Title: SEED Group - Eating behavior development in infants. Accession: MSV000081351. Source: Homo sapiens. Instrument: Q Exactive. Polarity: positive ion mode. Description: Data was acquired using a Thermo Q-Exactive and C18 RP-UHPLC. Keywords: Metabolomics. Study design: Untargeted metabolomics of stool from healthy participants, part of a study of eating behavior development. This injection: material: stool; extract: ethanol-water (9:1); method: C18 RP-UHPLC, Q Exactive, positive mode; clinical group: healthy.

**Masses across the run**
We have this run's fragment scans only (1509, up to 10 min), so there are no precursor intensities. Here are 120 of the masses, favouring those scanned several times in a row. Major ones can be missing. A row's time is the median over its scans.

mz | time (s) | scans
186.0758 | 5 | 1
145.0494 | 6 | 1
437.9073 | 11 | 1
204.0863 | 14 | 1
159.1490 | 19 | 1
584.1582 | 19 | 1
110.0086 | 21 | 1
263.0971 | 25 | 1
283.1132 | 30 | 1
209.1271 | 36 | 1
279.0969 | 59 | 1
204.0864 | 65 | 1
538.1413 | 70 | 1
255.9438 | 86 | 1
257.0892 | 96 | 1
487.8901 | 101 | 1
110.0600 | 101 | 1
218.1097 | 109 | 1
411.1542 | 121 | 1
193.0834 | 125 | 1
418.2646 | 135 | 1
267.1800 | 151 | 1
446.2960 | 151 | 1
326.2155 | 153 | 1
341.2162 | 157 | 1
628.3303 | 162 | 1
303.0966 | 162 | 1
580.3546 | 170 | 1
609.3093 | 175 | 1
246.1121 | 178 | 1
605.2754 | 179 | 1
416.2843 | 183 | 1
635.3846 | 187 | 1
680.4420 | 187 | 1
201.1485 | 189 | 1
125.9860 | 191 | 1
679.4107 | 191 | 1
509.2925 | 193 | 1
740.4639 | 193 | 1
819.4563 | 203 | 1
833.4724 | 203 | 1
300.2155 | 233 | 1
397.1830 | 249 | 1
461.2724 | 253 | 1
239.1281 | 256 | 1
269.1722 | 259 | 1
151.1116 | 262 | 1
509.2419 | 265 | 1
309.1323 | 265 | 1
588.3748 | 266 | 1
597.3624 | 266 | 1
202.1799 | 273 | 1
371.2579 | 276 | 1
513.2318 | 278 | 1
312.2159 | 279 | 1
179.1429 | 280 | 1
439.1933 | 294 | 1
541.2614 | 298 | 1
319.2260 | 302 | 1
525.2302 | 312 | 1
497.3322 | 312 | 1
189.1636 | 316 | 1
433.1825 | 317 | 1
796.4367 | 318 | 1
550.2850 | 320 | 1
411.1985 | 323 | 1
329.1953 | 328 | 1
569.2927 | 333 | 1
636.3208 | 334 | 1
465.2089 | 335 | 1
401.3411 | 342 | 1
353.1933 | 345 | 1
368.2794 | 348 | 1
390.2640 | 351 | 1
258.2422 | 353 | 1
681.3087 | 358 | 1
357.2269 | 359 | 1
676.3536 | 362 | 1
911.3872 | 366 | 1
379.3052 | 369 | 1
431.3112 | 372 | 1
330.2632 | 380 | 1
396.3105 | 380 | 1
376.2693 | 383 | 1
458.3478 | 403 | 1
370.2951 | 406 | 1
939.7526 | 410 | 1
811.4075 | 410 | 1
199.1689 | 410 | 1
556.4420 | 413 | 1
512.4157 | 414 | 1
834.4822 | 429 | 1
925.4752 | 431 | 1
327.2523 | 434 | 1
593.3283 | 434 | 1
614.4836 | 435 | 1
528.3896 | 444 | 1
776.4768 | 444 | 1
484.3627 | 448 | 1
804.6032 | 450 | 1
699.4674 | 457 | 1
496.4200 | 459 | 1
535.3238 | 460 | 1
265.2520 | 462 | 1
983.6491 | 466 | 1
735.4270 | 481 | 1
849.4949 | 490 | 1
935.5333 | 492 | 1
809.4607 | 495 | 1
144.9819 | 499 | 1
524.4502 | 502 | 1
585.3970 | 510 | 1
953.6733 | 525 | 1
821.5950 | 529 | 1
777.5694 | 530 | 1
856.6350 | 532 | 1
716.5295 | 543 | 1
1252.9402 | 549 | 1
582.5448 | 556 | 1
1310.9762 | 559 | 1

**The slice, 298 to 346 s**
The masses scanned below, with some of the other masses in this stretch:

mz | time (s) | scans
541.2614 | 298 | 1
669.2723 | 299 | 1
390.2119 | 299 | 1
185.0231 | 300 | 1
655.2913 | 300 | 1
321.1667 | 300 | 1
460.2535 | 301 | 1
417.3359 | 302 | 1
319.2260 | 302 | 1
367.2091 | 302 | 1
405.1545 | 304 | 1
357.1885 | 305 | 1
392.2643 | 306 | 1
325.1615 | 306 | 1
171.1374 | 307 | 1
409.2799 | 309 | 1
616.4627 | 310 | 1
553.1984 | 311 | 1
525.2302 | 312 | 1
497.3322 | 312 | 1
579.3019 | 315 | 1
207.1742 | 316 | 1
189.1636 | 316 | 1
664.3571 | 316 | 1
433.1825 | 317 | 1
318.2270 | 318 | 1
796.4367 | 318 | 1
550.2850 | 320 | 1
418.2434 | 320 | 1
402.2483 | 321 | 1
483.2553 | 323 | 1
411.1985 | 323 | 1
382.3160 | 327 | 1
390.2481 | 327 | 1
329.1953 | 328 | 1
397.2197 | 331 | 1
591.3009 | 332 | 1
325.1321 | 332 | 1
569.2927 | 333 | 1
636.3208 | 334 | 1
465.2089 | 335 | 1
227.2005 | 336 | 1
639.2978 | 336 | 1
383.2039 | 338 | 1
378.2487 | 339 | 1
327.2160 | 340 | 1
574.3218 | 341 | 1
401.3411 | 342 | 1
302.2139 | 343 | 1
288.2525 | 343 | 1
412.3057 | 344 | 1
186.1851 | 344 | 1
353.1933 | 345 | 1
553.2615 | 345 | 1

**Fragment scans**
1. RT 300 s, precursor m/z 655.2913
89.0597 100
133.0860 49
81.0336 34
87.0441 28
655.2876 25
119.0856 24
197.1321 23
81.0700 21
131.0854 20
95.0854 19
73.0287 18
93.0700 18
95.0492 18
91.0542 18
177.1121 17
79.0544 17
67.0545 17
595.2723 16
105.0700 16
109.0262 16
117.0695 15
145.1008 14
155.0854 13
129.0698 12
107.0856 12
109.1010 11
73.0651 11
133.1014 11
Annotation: Neutral losses: C2H4O2 to 595.2723. Ranked ion formulas (unconfirmed): C27H47N2O16+, score 0.53. Assuming C27H47N2O16+: assigned product ions: 595.2723 C25H43N2O14+, 197.1321 C15H17+, 177.1121 C8H17O4+, 155.0854 C12H11+, 145.1008 C11H13+, 131.0854 C10H11+, 129.0698 C10H9+, 119.0856 C9H11+, 117.0695 C9H9+, 109.1010 C8H13+, 107.0856 C8H11+, 105.0700 C8H9+, 95.0854 C7H11+, 95.0492 C6H7O+, 93.0700 C7H9+, 91.0542 C7H7+, 89.0597 C4H9O2+, 87.0441 C4H7O2+, 81.0700 C6H9+, 81.0336 C5H5O+, 79.0544 C6H7+, 73.0651 C4H9O+, 73.0287 C3H5O2+, 67.0545 C5H7+. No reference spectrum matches.

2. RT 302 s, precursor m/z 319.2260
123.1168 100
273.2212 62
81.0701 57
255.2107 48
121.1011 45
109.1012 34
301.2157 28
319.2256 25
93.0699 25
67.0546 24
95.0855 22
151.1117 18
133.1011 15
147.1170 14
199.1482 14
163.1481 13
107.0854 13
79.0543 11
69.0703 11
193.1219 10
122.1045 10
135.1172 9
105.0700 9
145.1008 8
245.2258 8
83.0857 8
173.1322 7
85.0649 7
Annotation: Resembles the [M+H]+ spectrum of 7-ethenyl-1,4a,7-trimethyl-3,4,4b,5,6,9,10,10a-octahydro-2H-phenanthrene-1-carboxylic acid (C=CC1(C)C=C2CCC3C(C)(C(=O)O)CCCC3(C)C2CC1, m/z 303.2319); the precursor differs by +O. That gives C20H30O3 ([M+H]+). Treat the relationship as a lead only.
Peaks: 67.0546: C5H7+; 69.0703: C5H9+; 79.0543: C6H7+; 81.0701: C6H9+; 85.0649: C5H9O+; 93.0699: C7H9+; 95.0855: C7H11+; 105.0700: C8H9+; 107.0854: C8H11+; 109.1012: C8H13+; 123.1168: C9H15+; 135.1172: C10H15+; 145.1008: C11H13+; 147.1170: C11H15+; 151.1117: C10H15O+; 163.1481: C12H19+; 173.1322: C13H17+; 193.1219: C12H17O2+; 273.2212: C19H29O+; 301.2157: C20H29O2+; 319.2256: C20H31O3+ precursor

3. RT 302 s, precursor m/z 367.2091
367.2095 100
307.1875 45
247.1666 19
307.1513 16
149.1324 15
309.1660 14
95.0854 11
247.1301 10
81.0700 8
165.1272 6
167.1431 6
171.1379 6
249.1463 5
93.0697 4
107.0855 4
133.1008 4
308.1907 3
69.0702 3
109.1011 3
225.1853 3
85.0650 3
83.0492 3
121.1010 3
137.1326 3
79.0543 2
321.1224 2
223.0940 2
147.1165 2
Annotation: C18H32NaO6+; most likely C18H32O6 as [M+Na]+. No structure assigned. Estimated probability 0.98.
Peaks: 69.0702: C5H9+; 79.0543: C6H7+; 81.0700: C6H9+; 83.0492: C5H7O+; 85.0650: C5H9O+; 93.0697: C7H9+; 95.0854: C7H11+; 107.0855: C8H11+; 109.1011: C8H13+; 137.1326: C10H17+; 147.1165: C11H15+; 149.1324: C11H17+; 165.1272: C11H17O+; 167.1431: C11H19O+; 171.1379: C10H19O2+; 223.0940: C10H16NaO4+; 225.1853: C14H25O2+; 247.1301: C13H20NaO3+; 247.1666: C14H24NaO2+; 249.1463: C13H22NaO3+; 307.1513: C15H24NaO5+; 307.1875: C16H28NaO4+; 309.1660: C15H26NaO5+; 367.2095: C18H32NaO6+ precursor

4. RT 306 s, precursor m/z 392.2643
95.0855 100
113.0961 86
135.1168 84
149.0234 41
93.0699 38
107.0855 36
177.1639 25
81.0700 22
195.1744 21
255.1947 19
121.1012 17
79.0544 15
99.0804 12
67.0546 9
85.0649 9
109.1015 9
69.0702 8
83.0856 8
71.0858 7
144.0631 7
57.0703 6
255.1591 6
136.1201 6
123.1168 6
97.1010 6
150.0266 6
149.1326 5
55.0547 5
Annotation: C19H38NO7+; most likely C19H34O7 as [M+NH4]+. No structure assigned. Estimated probability 0.99.
Peaks: 55.0547: C4H7+; 57.0703: C4H9+; 67.0546: C5H7+; 69.0702: C5H9+; 71.0858: C5H11+; 79.0544: C6H7+; 81.0700: C6H9+; 83.0856: C6H11+; 85.0649: C5H9O+; 93.0699: C7H9+; 95.0855: C7H11+; 97.1010: C7H13+; 99.0804: C6H11O+; 107.0855: C8H11+; 109.1015: C8H13+; 113.0961: C7H13O+; 123.1168: C9H15+; 135.1168: C10H15+; 149.0234: C8H5O3+; 149.1326: C11H17+; 177.1639: C13H21+; 195.1744: C13H23O+; 255.1947: C15H27O3+

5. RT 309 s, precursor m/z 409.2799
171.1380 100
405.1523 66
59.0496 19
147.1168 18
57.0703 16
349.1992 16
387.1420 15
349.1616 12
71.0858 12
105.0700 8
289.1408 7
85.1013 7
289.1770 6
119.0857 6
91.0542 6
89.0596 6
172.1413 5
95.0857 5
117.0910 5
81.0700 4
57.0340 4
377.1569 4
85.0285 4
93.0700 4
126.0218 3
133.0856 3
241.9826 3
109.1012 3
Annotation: C20H41O8+; most likely C20H40O8 as [M+H]+. No structure assigned. Estimated probability 0.92.
Peaks: 57.0340: C3H5O+; 57.0703: C4H9+; 59.0496: C3H7O+; 71.0858: C5H11+; 81.0700: C6H9+; 85.0285: C4H5O2+; 85.1013: C6H13+; 89.0596: C4H9O2+; 91.0542: C7H7+; 95.0857: C7H11+; 105.0700: C8H9+; 117.0910: C6H13O2+; 119.0857: C9H11+; 147.1168: C11H15+; 171.1380: C10H19O2+
Chance of each structure for C20H40O8 [M+H]+: CCCCC(CC)C(=O)OCCOCCOCCOCCOCCOCCO, p=0.22; CCCCCCCC(=O)OCCOCCOCCOCCOCCOCCO, p=0.09; not listed, p=0.69

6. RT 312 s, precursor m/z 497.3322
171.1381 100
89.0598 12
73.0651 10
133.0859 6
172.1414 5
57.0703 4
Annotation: Ion formula C24H49O10+; adduct and structure open. Estimated probability 0.95. Class: Fatty Acyls.
Peaks: 57.0703: C4H9+; 73.0651: C4H9O+; 89.0598: C4H9O2+; 171.1381: C10H19O2+

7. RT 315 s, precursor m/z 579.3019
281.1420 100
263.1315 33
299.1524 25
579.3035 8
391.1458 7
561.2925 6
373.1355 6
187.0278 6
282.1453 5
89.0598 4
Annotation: Ranked ion formulas (unconfirmed): C28H43N4O9+, score 0.22. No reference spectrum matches.

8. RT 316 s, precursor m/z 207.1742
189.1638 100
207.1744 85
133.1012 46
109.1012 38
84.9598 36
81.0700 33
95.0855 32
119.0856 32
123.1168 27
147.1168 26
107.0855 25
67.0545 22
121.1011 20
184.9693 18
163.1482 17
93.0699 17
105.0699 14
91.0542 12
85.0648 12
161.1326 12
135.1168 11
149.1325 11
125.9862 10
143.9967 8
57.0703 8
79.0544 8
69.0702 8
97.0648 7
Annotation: Ion formula C14H23O+; adduct and structure open. Estimated probability 1.00.
Peaks: 57.0703: C4H9+; 67.0545: C5H7+; 69.0702: C5H9+; 79.0544: C6H7+; 81.0700: C6H9+; 85.0648: C5H9O+; 91.0542: C7H7+; 93.0699: C7H9+; 95.0855: C7H11+; 97.0648: C6H9O+; 105.0699: C8H9+; 107.0855: C8H11+; 109.1012: C8H13+; 119.0856: C9H11+; 123.1168: C9H15+; 135.1168: C10H15+; 147.1168: C11H15+; 149.1325: C11H17+; 161.1326: C12H17+; 163.1482: C12H19+; 189.1638: C14H21+; 207.1744: C14H23O+ precursor

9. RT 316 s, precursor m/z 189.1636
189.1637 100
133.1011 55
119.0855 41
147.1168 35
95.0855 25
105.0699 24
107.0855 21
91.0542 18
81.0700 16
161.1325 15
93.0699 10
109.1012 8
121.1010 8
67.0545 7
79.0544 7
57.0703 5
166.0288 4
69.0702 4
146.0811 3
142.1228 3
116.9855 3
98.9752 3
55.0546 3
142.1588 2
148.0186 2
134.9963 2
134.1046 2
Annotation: Ion formula C14H21+; adduct and structure open. Estimated probability 1.00.
Peaks: 55.0546: C4H7+; 57.0703: C4H9+; 67.0545: C5H7+; 69.0702: C5H9+; 79.0544: C6H7+; 81.0700: C6H9+; 91.0542: C7H7+; 93.0699: C7H9+; 95.0855: C7H11+; 105.0699: C8H9+; 107.0855: C8H11+; 109.1012: C8H13+; 119.0855: C9H11+; 147.1168: C11H15+; 161.1325: C12H17+; 189.1637: C14H21+ precursor

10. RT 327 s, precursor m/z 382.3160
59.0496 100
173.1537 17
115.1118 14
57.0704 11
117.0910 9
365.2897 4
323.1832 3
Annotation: C19H44NO6+; most likely C19H40O6 as [M+NH4]+. No structure assigned. Estimated probability 0.98.
Peaks: 57.0704: C4H9+; 59.0496: C3H7O+; 115.1118: C7H15O+; 117.0910: C6H13O2+; 173.1537: C10H21O2+
Chance of each structure for C19H40O6 [M+NH4]+: 5,8,11,14-tetramethyl-4,7,10,13,16-pentaoxaicosan-2-ol, CCCCOCC(C)OCC(C)OCC(C)OCC(C)OCC(C)O, p=0.21; CCCCOC(C)COC(C)COC(C)COC(C)COC(C)CO, p=0.10; CC(C)COC(C)COC(C)COC(C)COC(C)COC(C)CO, p=0.06; not listed, p=0.63

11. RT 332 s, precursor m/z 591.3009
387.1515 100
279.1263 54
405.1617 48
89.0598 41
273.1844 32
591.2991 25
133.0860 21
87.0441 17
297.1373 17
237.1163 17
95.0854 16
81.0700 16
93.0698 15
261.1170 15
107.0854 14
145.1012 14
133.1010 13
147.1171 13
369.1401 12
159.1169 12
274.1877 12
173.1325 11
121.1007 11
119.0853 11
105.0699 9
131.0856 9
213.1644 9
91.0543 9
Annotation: Fragments with one fitting formula: 173.1325 C13H17+, 159.1169 C12H15+, 147.1171 C11H15+, 145.1012 C11H13+, 131.0856 C10H11+, 119.0853 C9H11+, 107.0854 C8H11+, 105.0699 C8H9+, 95.0854 C7H11+, 93.0698 C7H9+, 91.0543 C7H7+, 89.0598 C4H9O2+, 87.0441 C4H7O2+, 81.0700 C6H9+. Commonly read as 89.0598 (polyethylene glycol unit), though other structures fit. No formula scored well. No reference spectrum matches.

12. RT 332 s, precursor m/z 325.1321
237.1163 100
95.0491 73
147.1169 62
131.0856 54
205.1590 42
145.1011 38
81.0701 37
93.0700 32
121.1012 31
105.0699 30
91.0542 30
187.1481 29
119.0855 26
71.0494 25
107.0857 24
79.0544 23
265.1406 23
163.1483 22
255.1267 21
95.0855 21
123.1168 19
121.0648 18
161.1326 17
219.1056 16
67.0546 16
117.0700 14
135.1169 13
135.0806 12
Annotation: Fragments with one fitting formula: 163.1483 C12H19+, 161.1326 C12H17+, 147.1169 C11H15+, 145.1011 C11H13+, 135.1169 C10H15+, 135.0806 C9H11O+, 131.0856 C10H11+, 123.1168 C9H15+, 121.0648 C8H9O+, 119.0855 C9H11+, 117.0700 C9H9+, 107.0857 C8H11+, 105.0699 C8H9+, 95.0855 C7H11+, 95.0491 C6H7O+, 93.0700 C7H9+, 91.0542 C7H7+, 81.0701 C6H9+, 79.0544 C6H7+, 71.0494 C4H7O+, 67.0546 C5H7+. Commonly read as 91.0542 (benzyl or tropylium), though other structures fit. No formula scored well. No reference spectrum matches.

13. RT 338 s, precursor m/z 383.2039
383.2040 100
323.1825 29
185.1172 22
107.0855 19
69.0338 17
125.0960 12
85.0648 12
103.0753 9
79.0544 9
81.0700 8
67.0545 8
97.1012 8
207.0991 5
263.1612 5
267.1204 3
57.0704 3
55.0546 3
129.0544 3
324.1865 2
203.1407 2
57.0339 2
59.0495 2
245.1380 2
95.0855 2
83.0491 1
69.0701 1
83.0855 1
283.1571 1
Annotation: C18H32NaO7+; most likely C18H32O7 as [M+Na]+. No structure assigned. Estimated probability 0.99.
Peaks: 55.0546: C4H7+; 57.0339: C3H5O+; 57.0704: C4H9+; 59.0495: C3H7O+; 67.0545: C5H7+; 69.0338: C4H5O+; 69.0701: C5H9+; 79.0544: C6H7+; 81.0700: C6H9+; 83.0491: C5H7O+; 85.0648: C5H9O+; 95.0855: C7H11+; 97.1012: C7H13+; 103.0753: C5H11O2+; 107.0855: C8H11+; 125.0960: C8H13O+; 129.0544: C6H9O3+; 185.1172: C10H17O3+; 203.1407: C12H20NaO+; 207.0991: C10H16NaO3+; 245.1380: C12H21O5+; 263.1612: C14H24NaO3+; 267.1204: C12H20NaO5+; 323.1825: C16H28NaO5+; 383.2040: C18H32NaO7+ precursor

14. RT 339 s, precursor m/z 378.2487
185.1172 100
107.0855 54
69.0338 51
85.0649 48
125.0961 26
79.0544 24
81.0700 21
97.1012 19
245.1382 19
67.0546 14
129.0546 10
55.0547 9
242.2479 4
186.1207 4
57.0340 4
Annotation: Comes out with scan 13, and the two masses fit one molecule, C18H32O7, as [M+Na]+ there and [M+NH4]+ here. That would make the ion C18H36NO7+.
Peaks: 55.0547: C4H7+; 67.0546: C5H7+; 69.0338: C4H5O+; 79.0544: C6H7+; 81.0700: C6H9+; 85.0649: C5H9O+; 97.1012: C7H13+; 107.0855: C8H11+; 125.0961: C8H13O+; 129.0546: C6H9O3+; 185.1172: C10H17O3+; 242.2479: C15H32NO+; 245.1382: C12H21O5+

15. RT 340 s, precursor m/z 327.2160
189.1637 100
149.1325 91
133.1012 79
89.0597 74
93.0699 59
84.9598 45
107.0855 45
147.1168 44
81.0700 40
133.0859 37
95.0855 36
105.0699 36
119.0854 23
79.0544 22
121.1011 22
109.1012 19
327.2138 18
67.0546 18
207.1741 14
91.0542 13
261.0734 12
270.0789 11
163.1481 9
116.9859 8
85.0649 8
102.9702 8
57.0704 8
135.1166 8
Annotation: C18H31O5+; most likely C18H30O5 as [M+H]+. No structure assigned. Estimated probability 0.97. Class: Prenol lipids.
Peaks: 57.0704: C4H9+; 67.0546: C5H7+; 79.0544: C6H7+; 81.0700: C6H9+; 85.0649: C5H9O+; 91.0542: C7H7+; 93.0699: C7H9+; 95.0855: C7H11+; 105.0699: C8H9+; 107.0855: C8H11+; 109.1012: C8H13+; 119.0854: C9H11+; 135.1166: C10H15+; 147.1168: C11H15+; 149.1325: C11H17+; 163.1481: C12H19+; 189.1637: C14H21+; 207.1741: C14H23O+; 327.2138: C18H31O5+ precursor

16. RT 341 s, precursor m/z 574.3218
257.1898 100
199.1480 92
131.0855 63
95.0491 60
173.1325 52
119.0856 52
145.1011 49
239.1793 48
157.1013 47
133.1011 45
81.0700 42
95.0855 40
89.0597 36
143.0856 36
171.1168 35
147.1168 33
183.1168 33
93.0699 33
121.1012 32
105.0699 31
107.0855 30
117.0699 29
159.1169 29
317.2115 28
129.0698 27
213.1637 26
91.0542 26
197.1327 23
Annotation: C28H48NO11+; most likely C28H44O11 as [M+NH4]+. No structure assigned. Estimated probability 0.91.
Peaks: 81.0700: C6H9+; 89.0597: C4H9O2+; 91.0542: C7H7+; 93.0699: C7H9+; 95.0491: C6H7O+; 95.0855: C7H11+; 105.0699: C8H9+; 107.0855: C8H11+; 117.0699: C9H9+; 119.0856: C9H11+; 129.0698: C10H9+; 131.0855: C10H11+; 143.0856: C11H11+; 145.1011: C11H13+; 147.1168: C11H15+; 157.1013: C12H13+; 159.1169: C12H15+; 171.1168: C13H15+; 173.1325: C13H17+; 183.1168: C14H15+; 197.1327: C15H17+; 199.1480: C15H19+; 213.1637: C16H21+; 239.1793: C18H23+; 257.1898: C18H25O+; 317.2115: C20H29O3+

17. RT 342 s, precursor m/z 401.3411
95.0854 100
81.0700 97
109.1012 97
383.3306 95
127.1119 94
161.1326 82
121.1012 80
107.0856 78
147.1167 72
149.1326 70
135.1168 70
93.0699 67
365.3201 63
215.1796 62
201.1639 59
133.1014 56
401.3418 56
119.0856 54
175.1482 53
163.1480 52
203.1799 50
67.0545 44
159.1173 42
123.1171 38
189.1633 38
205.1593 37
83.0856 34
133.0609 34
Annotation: Ion formula C27H45O2+; adduct and structure open. Estimated probability 1.00.
Peaks: 67.0545: C5H7+; 81.0700: C6H9+; 83.0856: C6H11+; 93.0699: C7H9+; 95.0854: C7H11+; 107.0856: C8H11+; 109.1012: C8H13+; 119.0856: C9H11+; 123.1171: C9H15+; 127.1119: C8H15O+; 135.1168: C10H15+; 147.1167: C11H15+; 149.1326: C11H17+; 159.1173: C12H15+; 161.1326: C12H17+; 163.1480: C12H19+; 175.1482: C13H19+; 189.1633: C14H21+; 201.1639: C15H21+; 203.1799: C15H23+; 205.1593: C14H21O+; 215.1796: C16H23+; 365.3201: C27H41+; 383.3306: C27H43O+; 401.3418: C27H45O2+ precursor

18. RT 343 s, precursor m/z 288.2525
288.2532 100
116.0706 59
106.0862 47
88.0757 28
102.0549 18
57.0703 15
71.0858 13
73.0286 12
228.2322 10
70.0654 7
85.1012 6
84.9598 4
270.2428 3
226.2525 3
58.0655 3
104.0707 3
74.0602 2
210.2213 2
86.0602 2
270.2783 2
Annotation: C16H34NO3+; most likely C16H33NO3 as [M+H]+. No structure assigned. Estimated probability 0.75.
Peaks: 57.0703: C4H9+; 58.0655: C3H8N+; 70.0654: C4H8N+; 71.0858: C5H11+; 73.0286: C3H5O2+; 85.1012: C6H13+; 88.0757: C4H10NO+; 102.0549: C4H8NO2+; 104.0707: C4H10NO2+; 106.0862: C4H12NO2+; 116.0706: C5H10NO2+; 226.2525: C15H32N+; 228.2322: C14H30NO+; 270.2428: C16H32NO2+; 288.2532: C16H34NO3+ precursor

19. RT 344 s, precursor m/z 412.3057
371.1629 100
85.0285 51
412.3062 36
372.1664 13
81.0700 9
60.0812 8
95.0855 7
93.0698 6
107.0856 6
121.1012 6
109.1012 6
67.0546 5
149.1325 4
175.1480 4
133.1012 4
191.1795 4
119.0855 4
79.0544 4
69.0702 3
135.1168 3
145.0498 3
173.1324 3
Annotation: CAR 16:2;O, C23H41NO5, [M+H]+; acylcarnitine by its class-specific fragments. Only the carbons, unsaturation and extra oxygens of the chain are known.
Peaks: 60.0812: C3H10N+; 67.0546: C5H7+; 81.0700: C6H9+; 85.0285: C4H5O2+; 93.0698: C7H9+; 95.0855: C7H11+; 107.0856: C8H11+; 109.1012: C8H13+; 149.1325: C11H17+; 412.3062: C23H42NO5+ precursor

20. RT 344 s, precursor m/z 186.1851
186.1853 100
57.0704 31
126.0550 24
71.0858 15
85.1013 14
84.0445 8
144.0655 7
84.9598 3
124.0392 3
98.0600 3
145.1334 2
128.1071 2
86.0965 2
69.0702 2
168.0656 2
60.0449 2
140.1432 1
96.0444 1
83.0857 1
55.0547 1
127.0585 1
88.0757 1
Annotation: Ion formula C11H24NO+; adduct and structure open. Estimated probability 1.00.
Peaks: 57.0704: C4H9+; 60.0449: C2H6NO+; 69.0702: C5H9+; 71.0858: C5H11+; 83.0857: C6H11+; 85.1013: C6H13+; 86.0965: C5H12N+; 128.1071: C7H14NO+; 140.1432: C9H18N+; 186.1853: C11H24NO+ precursor

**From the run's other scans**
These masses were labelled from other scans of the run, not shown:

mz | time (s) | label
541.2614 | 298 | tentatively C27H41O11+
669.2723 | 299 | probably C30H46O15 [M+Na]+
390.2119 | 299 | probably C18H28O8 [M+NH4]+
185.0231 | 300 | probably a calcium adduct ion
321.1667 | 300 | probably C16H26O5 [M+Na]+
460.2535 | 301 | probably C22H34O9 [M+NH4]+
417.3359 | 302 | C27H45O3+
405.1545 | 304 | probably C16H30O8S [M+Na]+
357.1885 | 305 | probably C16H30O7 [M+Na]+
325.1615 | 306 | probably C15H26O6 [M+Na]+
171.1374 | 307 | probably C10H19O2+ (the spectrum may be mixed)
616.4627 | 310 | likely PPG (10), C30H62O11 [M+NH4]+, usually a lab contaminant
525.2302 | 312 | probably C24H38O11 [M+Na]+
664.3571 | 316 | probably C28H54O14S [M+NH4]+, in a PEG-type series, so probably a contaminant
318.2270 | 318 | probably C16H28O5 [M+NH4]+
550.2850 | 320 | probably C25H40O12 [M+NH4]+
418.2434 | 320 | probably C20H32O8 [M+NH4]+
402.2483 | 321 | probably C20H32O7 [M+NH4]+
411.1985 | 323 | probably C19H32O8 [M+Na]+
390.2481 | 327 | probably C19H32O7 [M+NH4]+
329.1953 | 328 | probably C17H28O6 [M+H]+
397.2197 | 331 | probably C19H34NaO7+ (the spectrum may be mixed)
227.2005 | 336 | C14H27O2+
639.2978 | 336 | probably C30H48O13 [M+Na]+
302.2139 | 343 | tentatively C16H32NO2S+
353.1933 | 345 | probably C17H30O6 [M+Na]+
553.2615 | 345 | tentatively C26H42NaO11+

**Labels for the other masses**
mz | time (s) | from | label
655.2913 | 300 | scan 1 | unassigned
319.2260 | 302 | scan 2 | probably C20H30O3 [M+H]+
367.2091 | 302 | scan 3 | probably C18H32O6 [M+Na]+
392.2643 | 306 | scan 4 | probably C19H34O7 [M+NH4]+
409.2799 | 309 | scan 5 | probably C20H40O8 [M+H]+
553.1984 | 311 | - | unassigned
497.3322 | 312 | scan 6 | C24H49O10+
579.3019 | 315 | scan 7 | unassigned
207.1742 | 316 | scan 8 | C14H23O+
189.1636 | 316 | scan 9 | C14H21+
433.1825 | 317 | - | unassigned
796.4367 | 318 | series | probably a PEG-type polymer or detergent, in a series 44.026 Da apart in neutral mass
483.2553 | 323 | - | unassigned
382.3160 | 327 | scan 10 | probably C19H40O6 [M+NH4]+
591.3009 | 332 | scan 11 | unassigned
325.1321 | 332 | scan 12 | unassigned
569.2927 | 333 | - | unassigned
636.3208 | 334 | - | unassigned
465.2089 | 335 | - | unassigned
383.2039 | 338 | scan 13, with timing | probably [M+Na]+ of the molecule that gives 378.2487 (C18H32O7)
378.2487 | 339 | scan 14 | probably C18H32O7 [M+NH4]+
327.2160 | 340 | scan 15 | probably C18H30O5 [M+H]+
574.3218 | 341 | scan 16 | probably C28H44O11 [M+NH4]+
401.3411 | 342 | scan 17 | C27H45O2+
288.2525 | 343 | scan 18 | probably C16H33NO3 [M+H]+
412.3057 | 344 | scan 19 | CAR 16:2;O, C23H41NO5 [M+H]+
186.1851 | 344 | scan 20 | C11H24NO+

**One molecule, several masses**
- At 339 s, 2 masses probably come from one molecule, C18H32O7: 378.2487 [M+NH4]+ and 383.2039 [M+Na]+.